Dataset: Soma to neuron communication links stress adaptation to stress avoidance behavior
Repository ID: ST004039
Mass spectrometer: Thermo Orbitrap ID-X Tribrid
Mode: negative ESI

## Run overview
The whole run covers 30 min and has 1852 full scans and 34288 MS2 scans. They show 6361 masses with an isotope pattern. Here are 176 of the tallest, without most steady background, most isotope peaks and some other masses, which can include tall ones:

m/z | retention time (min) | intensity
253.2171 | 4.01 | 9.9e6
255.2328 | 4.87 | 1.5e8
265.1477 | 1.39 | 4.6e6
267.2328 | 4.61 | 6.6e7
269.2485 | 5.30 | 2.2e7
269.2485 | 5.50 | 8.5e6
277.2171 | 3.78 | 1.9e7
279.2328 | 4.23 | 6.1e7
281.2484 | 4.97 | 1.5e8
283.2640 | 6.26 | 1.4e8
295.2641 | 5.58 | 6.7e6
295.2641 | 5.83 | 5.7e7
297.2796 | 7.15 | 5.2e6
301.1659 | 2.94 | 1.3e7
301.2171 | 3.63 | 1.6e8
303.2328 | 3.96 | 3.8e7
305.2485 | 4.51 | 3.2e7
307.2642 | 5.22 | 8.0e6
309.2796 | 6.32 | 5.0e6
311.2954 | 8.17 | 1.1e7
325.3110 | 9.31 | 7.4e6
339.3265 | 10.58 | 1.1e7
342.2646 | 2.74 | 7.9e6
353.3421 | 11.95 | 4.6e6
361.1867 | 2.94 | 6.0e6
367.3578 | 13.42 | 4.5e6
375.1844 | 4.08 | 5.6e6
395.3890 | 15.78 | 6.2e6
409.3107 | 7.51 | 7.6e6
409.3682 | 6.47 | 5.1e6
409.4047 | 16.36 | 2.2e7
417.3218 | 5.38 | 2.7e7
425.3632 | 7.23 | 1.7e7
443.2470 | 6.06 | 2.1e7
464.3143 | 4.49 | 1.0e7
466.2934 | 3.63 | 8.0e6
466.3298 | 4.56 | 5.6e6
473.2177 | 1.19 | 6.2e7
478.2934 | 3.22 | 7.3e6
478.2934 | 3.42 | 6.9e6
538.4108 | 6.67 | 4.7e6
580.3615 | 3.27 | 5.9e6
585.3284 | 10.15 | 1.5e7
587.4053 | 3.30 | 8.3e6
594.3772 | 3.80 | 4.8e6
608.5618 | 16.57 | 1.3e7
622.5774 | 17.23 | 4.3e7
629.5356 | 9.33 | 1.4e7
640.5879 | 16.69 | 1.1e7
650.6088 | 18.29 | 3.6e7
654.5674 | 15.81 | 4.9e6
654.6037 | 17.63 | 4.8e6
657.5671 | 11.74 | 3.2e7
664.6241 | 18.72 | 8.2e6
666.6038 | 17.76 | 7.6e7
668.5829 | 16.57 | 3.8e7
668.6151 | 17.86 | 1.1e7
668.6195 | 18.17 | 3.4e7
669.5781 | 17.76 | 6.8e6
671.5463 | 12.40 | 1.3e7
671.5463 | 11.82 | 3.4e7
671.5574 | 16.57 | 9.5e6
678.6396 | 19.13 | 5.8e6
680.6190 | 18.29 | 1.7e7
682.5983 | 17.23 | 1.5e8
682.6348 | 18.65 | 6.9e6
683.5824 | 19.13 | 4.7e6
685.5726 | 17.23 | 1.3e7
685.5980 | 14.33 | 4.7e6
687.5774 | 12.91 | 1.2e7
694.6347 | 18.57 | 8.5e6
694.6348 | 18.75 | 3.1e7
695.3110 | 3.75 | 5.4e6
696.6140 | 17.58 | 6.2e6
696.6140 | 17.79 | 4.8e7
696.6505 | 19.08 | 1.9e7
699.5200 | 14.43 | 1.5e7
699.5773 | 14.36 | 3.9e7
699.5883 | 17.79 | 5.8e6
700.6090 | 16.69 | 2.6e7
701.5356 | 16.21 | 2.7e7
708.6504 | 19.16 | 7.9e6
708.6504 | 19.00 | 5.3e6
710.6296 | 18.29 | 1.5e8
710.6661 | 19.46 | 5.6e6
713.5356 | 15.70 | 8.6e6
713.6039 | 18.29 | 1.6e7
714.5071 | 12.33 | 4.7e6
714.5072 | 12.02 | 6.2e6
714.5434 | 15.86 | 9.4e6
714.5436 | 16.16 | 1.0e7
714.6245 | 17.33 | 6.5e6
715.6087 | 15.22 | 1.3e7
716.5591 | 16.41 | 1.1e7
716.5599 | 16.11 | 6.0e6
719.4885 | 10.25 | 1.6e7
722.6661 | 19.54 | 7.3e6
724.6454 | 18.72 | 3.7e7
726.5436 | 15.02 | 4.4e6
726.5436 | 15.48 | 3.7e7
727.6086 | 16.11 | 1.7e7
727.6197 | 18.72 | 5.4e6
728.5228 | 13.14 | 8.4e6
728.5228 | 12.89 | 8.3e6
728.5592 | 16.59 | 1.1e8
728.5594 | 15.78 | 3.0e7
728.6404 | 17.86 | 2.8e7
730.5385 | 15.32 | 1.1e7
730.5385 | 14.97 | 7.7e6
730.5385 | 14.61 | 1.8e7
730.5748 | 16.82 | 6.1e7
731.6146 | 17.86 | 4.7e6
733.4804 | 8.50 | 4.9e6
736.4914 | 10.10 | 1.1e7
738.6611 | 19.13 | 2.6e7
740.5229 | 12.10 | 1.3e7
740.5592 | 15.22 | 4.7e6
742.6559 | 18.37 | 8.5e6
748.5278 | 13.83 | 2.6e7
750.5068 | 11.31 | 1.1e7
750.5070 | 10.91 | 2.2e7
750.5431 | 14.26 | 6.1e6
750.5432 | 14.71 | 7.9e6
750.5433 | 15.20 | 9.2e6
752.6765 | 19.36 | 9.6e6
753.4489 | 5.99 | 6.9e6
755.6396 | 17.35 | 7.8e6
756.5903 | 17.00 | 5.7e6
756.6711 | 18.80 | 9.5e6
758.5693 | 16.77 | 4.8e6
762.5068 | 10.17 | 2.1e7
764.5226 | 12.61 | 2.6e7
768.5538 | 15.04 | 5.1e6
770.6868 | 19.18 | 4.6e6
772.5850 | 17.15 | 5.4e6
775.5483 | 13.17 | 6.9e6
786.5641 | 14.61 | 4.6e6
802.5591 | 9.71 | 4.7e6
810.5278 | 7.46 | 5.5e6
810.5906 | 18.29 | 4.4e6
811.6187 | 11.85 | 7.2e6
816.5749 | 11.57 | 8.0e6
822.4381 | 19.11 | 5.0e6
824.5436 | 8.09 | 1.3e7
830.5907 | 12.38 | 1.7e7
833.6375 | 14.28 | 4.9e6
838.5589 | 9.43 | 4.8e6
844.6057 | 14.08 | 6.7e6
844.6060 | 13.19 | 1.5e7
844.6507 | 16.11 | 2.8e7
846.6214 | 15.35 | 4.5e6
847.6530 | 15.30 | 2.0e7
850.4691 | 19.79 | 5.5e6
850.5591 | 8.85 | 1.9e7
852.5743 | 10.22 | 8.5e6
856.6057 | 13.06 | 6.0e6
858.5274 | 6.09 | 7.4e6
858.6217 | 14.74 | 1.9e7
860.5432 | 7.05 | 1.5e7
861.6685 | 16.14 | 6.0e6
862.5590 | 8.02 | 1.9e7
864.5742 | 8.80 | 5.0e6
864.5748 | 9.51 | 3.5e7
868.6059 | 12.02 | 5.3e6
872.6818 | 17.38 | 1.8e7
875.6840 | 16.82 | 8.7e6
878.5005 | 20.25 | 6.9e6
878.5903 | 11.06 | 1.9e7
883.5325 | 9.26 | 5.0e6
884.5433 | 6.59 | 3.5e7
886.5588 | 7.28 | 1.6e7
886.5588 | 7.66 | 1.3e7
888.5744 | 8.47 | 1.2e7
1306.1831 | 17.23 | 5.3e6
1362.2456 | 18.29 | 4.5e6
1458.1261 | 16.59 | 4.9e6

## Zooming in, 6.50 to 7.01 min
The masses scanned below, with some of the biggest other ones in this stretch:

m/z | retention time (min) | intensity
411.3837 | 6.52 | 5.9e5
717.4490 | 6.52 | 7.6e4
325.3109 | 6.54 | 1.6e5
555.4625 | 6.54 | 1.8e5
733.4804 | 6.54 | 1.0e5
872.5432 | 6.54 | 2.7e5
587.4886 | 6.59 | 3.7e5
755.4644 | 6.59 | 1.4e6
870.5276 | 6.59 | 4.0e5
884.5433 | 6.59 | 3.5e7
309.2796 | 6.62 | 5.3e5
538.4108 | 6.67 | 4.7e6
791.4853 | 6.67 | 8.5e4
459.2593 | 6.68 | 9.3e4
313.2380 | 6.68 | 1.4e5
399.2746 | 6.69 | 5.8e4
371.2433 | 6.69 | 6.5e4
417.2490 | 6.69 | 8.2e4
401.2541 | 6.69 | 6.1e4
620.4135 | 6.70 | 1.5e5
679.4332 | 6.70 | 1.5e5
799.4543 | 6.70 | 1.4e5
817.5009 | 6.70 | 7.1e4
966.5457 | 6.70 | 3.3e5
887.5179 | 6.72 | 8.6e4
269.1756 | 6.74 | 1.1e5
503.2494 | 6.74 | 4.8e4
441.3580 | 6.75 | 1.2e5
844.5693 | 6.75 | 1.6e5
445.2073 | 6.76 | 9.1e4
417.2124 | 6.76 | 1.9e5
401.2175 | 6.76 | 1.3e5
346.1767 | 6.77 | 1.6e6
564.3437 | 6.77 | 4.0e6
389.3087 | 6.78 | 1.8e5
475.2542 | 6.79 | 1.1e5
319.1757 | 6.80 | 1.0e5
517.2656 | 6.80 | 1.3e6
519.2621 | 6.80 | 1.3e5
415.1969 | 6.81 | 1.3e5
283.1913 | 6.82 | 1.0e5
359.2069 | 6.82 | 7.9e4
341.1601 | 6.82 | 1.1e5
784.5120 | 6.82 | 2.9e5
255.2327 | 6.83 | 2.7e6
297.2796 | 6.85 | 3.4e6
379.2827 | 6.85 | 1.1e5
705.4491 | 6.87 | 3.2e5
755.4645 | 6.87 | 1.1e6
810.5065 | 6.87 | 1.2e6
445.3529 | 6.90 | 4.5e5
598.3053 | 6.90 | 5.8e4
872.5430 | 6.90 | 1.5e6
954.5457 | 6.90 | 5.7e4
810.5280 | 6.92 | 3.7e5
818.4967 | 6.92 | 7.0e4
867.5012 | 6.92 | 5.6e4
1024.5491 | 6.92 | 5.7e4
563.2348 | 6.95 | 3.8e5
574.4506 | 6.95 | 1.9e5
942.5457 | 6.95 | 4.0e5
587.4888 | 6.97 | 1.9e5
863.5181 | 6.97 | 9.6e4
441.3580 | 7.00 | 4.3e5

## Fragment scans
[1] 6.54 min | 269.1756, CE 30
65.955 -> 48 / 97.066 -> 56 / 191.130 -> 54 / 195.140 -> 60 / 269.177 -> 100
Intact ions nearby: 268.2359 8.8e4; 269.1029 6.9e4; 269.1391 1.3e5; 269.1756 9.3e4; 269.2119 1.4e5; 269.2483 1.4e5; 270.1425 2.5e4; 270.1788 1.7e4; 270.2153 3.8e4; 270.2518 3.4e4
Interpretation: Composition C15H25O4-; not identified further. (p = 0.98).
Peak formulas, by exact mass:
  97.066 = C6H9O-
  195.140 = C12H19O2- loss of C3H6O2
  269.177 = precursor

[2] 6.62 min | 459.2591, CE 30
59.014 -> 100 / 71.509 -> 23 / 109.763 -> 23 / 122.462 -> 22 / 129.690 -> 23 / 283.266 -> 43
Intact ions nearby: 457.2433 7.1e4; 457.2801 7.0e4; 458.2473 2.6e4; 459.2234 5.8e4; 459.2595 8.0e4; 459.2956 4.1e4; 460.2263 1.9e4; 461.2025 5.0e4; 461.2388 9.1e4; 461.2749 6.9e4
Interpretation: Best ion formula, uncertain: C23H39O9-. A better scan would help confirm this. The spectrum may be mixed.

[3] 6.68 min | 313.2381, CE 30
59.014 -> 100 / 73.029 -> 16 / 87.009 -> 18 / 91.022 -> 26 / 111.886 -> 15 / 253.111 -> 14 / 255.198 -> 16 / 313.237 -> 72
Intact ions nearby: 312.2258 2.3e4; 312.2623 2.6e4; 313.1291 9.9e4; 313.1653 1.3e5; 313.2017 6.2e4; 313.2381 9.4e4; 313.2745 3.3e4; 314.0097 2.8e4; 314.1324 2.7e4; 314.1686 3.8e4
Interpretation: Best ion formula, uncertain: C18H33O4-. (p = 0.57) The spectrum may be mixed.
Peak formulas, by exact mass:
  59.014 = C2H3O2-
  73.029 = C3H5O2-
  87.009 = C3H3O3-
  313.237 = precursor

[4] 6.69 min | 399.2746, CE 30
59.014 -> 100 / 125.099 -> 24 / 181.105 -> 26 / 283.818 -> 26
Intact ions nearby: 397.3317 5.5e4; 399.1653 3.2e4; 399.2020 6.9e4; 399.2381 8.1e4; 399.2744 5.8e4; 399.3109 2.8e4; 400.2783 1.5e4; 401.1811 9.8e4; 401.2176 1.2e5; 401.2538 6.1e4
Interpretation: Composition C22H39O6-; not identified further. (p = 0.93).
Peak formulas, by exact mass:
  59.014 = C2H3O2-

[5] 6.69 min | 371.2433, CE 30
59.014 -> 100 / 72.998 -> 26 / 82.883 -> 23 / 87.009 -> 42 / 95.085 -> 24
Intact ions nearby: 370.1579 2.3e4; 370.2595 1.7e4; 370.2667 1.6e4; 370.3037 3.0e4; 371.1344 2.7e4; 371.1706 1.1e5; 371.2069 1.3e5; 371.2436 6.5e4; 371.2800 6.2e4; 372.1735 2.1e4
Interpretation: Composition C20H35O6-; not identified further. (p = 0.98).
Peak formulas, by exact mass:
  59.014 = C2H3O2-
  87.009 = C3H3O3-

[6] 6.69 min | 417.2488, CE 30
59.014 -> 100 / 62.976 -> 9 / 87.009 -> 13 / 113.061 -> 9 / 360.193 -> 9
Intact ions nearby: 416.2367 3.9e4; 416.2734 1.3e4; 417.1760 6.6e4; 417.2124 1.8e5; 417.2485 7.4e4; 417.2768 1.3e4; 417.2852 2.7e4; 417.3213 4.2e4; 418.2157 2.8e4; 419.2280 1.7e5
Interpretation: Composition C21H37O8-; not identified further. (p = 0.95).
Peak formulas, by exact mass:
  59.014 = C2H3O2-
  87.009 = C3H3O3-
  113.061 = C6H9O2-

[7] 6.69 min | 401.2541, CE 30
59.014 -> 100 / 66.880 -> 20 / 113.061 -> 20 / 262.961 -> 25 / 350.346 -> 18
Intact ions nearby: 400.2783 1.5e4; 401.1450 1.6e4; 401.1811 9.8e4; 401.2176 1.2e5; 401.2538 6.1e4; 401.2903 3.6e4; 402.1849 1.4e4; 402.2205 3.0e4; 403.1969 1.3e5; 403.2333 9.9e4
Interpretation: Best ion formula, uncertain: C21H37O7-. (p = 0.65) The spectrum may be mixed.
Peak formulas, by exact mass:
  59.014 = C2H3O2-
  113.061 = C6H9O2-

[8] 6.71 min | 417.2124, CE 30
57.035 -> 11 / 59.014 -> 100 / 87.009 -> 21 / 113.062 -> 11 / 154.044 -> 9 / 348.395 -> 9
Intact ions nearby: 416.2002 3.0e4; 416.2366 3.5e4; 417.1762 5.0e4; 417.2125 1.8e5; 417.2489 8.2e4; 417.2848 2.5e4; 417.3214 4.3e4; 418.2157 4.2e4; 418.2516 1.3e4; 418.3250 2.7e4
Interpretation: Composition C20H33O9-; not identified further. (p = 0.97).
Peak formulas, by exact mass:
  57.035 = C3H5O-
  59.014 = C2H3O2-
  87.009 = C3H3O3-
  113.062 = C6H9O2-

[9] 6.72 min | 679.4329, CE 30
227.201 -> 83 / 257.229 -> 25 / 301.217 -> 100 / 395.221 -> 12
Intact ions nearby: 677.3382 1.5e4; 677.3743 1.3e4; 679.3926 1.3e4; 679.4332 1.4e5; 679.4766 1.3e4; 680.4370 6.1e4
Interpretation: [M-H]- of C38H65O8P; a weak lead is CCC=CCC=CCC=CCC=CCC=CCCCC(=O)OC(COC(=O)CCCCCCCCCCCCC)COP(=O)(O)OC or something close to it. (p = 0.65).
Peak formulas, by exact mass:
  227.201 = C14H27O2-
  301.217 = C20H29O2-
  395.221 = C18H36O7P-

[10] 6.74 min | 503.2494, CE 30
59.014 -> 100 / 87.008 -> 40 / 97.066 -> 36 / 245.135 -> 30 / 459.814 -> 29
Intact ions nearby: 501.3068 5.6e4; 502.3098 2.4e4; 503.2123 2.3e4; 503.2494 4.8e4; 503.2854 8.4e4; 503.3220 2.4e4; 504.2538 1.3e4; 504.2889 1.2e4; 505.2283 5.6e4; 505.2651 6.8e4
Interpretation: Best ion formula, uncertain: C24H39O11-. This ion alone may not settle the call. (p = 0.68) The spectrum may be mixed.
Peak formulas, by exact mass:
  59.014 = C2H3O2-
  87.008 = C3H3O3-
  97.066 = C6H9O-

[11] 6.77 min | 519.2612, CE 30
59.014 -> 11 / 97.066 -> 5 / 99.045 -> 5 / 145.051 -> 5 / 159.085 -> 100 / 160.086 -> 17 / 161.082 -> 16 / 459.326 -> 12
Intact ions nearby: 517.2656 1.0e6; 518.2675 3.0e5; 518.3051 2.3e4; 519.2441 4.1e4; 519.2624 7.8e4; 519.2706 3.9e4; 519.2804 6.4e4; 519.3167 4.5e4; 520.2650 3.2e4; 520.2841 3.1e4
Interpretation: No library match. No confident formula. The spectrum may be mixed.

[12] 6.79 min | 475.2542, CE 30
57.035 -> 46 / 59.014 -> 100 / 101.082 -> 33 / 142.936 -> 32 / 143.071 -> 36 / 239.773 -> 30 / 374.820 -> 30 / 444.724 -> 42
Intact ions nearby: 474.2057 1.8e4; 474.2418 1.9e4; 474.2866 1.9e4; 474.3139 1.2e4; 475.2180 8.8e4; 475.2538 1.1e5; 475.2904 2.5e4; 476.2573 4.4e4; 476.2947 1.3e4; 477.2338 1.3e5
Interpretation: Best ion formula, uncertain: C23H39O10-. A better scan would help confirm this. (p = 0.84) The spectrum may be mixed.
Peak formulas, by exact mass:
  57.035 = C3H5O-
  59.014 = C2H3O2-
  143.071 = C7H11O3-

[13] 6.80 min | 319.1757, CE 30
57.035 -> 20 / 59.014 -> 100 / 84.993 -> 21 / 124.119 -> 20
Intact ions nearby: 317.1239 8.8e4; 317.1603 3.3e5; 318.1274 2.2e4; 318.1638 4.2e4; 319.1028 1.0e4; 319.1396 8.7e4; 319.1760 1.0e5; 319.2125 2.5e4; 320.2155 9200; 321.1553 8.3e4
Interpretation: Composition C15H27O7-; not identified further. (p = 0.99).
Peak formulas, by exact mass:
  57.035 = C3H5O-
  59.014 = C2H3O2-
  84.993 = C3HO3-

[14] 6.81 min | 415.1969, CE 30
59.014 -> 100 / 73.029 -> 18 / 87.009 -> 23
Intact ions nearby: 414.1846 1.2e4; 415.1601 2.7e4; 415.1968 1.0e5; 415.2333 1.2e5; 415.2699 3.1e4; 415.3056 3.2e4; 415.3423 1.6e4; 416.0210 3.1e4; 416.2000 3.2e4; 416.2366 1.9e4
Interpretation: Composition C20H31O9-; not identified further. (p = 0.91).
Peak formulas, by exact mass:
  59.014 = C2H3O2-
  73.029 = C3H5O2-
  87.009 = C3H3O3-

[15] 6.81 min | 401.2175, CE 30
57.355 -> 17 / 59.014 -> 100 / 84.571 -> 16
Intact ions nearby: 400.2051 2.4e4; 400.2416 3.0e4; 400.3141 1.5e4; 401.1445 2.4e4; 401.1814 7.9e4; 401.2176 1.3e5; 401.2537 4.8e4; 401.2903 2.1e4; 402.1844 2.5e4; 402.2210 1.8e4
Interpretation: Composition C20H33O8-; not identified further. A better scan would help confirm this. (p = 0.98) The spectrum may be mixed.
Peak formulas, by exact mass:
  59.014 = C2H3O2-

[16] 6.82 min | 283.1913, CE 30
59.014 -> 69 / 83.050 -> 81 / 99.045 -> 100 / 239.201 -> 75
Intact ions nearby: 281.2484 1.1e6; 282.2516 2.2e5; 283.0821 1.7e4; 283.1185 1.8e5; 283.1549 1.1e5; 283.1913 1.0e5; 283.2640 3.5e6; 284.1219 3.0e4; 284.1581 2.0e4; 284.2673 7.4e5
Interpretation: Composition C16H27O4-; not identified further. (p = 0.98).
Peak formulas, by exact mass:
  59.014 = C2H3O2-
  83.050 = C5H7O-
  99.045 = C5H7O2-
  239.201 = C15H27O2- loss of CO2

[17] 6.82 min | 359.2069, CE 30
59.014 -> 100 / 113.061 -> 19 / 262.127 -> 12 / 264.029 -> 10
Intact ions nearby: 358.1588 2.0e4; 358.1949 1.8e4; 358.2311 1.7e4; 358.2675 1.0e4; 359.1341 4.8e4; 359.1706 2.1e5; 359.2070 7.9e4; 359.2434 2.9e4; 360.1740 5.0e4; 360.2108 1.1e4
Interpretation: Best ion formula, uncertain: C18H31O7-. (p = 0.85) The spectrum may be mixed.
Peak formulas, by exact mass:
  59.014 = C2H3O2-
  113.061 = C6H9O2-

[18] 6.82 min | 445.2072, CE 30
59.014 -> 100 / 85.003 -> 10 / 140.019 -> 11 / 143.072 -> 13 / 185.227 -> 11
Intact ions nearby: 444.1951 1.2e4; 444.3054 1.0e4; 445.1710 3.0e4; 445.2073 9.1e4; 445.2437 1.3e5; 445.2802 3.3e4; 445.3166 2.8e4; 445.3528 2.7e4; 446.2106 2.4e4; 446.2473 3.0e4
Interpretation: Best ion formula, uncertain: C21H33O10-. (p = 0.54) The spectrum may be mixed.
Peak formulas, by exact mass:
  59.014 = C2H3O2-
  185.227 = C13H29-

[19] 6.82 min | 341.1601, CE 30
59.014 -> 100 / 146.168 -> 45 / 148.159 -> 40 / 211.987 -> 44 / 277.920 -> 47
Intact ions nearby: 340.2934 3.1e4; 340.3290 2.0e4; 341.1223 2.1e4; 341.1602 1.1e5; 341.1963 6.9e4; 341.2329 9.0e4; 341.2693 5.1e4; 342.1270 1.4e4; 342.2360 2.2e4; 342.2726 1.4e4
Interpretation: Composition C17H25O7-; not identified further. A better scan would help confirm this. The spectrum may be mixed.

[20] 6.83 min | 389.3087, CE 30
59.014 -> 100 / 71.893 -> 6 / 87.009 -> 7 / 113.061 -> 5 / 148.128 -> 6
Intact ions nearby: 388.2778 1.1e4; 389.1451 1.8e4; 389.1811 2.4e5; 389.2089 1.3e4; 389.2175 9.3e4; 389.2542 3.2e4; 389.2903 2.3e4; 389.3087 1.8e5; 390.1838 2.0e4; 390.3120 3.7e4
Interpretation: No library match. Tentative formulas, best first: C22H45O3S-, score 0.52. Top candidate: [M-H]- of C22H46O3S. If C22H45O3S-: assigned product ions: 113.061 C6H9O2-, 87.009 C3H3O3-, 59.014 C2H3O2-. The spectrum may be mixed.

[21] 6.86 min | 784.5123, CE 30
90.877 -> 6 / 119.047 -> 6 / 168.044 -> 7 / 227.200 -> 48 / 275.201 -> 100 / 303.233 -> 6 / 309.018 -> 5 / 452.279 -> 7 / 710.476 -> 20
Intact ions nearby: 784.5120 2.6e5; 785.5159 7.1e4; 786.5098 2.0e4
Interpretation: PC 14:0_18:4, C40H72NO8P, [M+CH3COO]-; phosphatidylcholine by its class-specific fragments.
Peak formulas, by exact mass:
  168.044 = C4H11NO4P-
  275.201 = C18H27O2-
  303.233 = C20H31O2-
  452.279 = C21H43NO7P-
  710.476 = C39H69NO8P- loss of C3H6O2

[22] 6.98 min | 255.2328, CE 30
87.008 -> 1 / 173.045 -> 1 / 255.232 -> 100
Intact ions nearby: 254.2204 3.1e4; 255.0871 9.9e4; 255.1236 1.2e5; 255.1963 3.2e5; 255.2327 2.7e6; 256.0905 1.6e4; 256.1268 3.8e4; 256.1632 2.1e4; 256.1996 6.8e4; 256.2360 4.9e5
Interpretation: Composition C16H31O2-; not identified further. A better scan would help confirm this.

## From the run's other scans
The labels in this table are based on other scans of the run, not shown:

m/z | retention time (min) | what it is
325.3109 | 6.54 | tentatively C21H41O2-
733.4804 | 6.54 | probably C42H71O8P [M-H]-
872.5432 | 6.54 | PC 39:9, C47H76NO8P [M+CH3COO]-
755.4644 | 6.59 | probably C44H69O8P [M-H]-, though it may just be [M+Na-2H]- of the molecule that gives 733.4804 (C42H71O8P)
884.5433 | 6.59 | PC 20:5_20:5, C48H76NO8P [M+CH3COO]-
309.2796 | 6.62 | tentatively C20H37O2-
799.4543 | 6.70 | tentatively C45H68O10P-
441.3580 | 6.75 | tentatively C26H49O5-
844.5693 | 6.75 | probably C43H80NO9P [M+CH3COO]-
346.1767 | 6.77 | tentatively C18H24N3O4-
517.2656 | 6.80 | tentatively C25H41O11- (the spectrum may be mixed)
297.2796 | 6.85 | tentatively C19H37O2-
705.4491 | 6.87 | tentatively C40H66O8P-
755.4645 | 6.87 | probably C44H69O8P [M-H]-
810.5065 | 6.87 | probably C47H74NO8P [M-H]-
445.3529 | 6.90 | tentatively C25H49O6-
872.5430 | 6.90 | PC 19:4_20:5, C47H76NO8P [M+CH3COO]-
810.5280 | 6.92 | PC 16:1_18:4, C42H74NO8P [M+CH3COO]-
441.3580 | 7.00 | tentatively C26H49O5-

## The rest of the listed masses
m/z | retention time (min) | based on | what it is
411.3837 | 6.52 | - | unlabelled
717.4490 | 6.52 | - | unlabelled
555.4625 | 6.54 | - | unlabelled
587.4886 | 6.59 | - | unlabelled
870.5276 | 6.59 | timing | probably [M+HCOO]- of the molecule that gives 884.5433 (PC 20:5_20:5)
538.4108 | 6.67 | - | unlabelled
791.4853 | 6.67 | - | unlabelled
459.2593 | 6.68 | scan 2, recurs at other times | tentatively C23H39O9- (the spectrum may be mixed) (perhaps background, or a peak's tail)
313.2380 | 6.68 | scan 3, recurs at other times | tentatively C18H33O4- (the spectrum may be mixed) (perhaps background, or a peak's tail)
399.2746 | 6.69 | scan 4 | C22H39O6-
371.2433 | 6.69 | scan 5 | C20H35O6-
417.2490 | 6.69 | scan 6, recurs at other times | C21H37O8- (perhaps background, or a peak's tail)
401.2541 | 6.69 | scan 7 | tentatively C21H37O7- (the spectrum may be mixed)
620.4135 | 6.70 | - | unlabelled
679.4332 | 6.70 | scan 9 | tentatively CCC=CCC=CCC=CCC=CCC=CCCCC(=O)OC(COC(=O)CCCCCCCCCCCCC)COP(=O)(O)OC or an isomer, C38H65O8P [M-H]-
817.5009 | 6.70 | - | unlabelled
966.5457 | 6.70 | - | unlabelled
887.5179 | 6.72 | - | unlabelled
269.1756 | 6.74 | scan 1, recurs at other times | C15H25O4- (perhaps background, or a peak's tail)
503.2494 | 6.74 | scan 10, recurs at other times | tentatively C24H39O11- (the spectrum may be mixed) (perhaps background, or a peak's tail)
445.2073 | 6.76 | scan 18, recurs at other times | tentatively C21H33O10- (the spectrum may be mixed) (perhaps background, or a peak's tail)
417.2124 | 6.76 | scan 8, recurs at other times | C20H33O9- (perhaps background, or a peak's tail)
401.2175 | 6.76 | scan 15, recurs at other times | probably C20H33O8- (the spectrum may be mixed) (perhaps background, or a peak's tail)
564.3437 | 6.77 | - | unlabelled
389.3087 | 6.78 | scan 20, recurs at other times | unlabelled (perhaps background, or a peak's tail)
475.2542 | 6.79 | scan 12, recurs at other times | tentatively C23H39O10- (the spectrum may be mixed) (perhaps background, or a peak's tail)
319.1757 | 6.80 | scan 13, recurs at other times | C15H27O7- (perhaps background, or a peak's tail)
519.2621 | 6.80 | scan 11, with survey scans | probably an isotope peak of 517.2656
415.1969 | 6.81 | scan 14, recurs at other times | C20H31O9- (perhaps background, or a peak's tail)
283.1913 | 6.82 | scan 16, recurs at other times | C16H27O4- (perhaps background, or a peak's tail)
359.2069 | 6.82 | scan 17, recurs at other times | tentatively C18H31O7- (the spectrum may be mixed) (perhaps background, or a peak's tail)
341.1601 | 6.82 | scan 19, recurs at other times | probably C17H25O7- (the spectrum may be mixed) (perhaps background, or a peak's tail)
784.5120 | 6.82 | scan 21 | PC 14:0_18:4, C40H72NO8P [M+CH3COO]-
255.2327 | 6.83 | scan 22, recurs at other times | probably C16H31O2- (perhaps background, or a peak's tail)
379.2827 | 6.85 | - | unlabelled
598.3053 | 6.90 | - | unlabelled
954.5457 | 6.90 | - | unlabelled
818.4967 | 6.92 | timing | probably [M-H+HCOONa]- of the molecule that gives 810.5280 (PC 16:1_18:4)
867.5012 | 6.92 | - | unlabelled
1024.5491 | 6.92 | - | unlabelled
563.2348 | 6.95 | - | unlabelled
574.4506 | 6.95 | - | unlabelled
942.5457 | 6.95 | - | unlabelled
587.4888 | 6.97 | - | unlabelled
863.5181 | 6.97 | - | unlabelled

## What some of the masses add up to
- At 6.59 min, 2 masses probably come from one molecule, PC 20:5_20:5 (C48H76NO8P): 884.5433 [M+CH3COO]- and 870.5276 [M+HCOO]-.
- At 6.92 min, 2 masses probably come from one molecule, PC 16:1_18:4 (C42H74NO8P): 810.5280 [M+CH3COO]- and 818.4967 [M-H+HCOONa]-.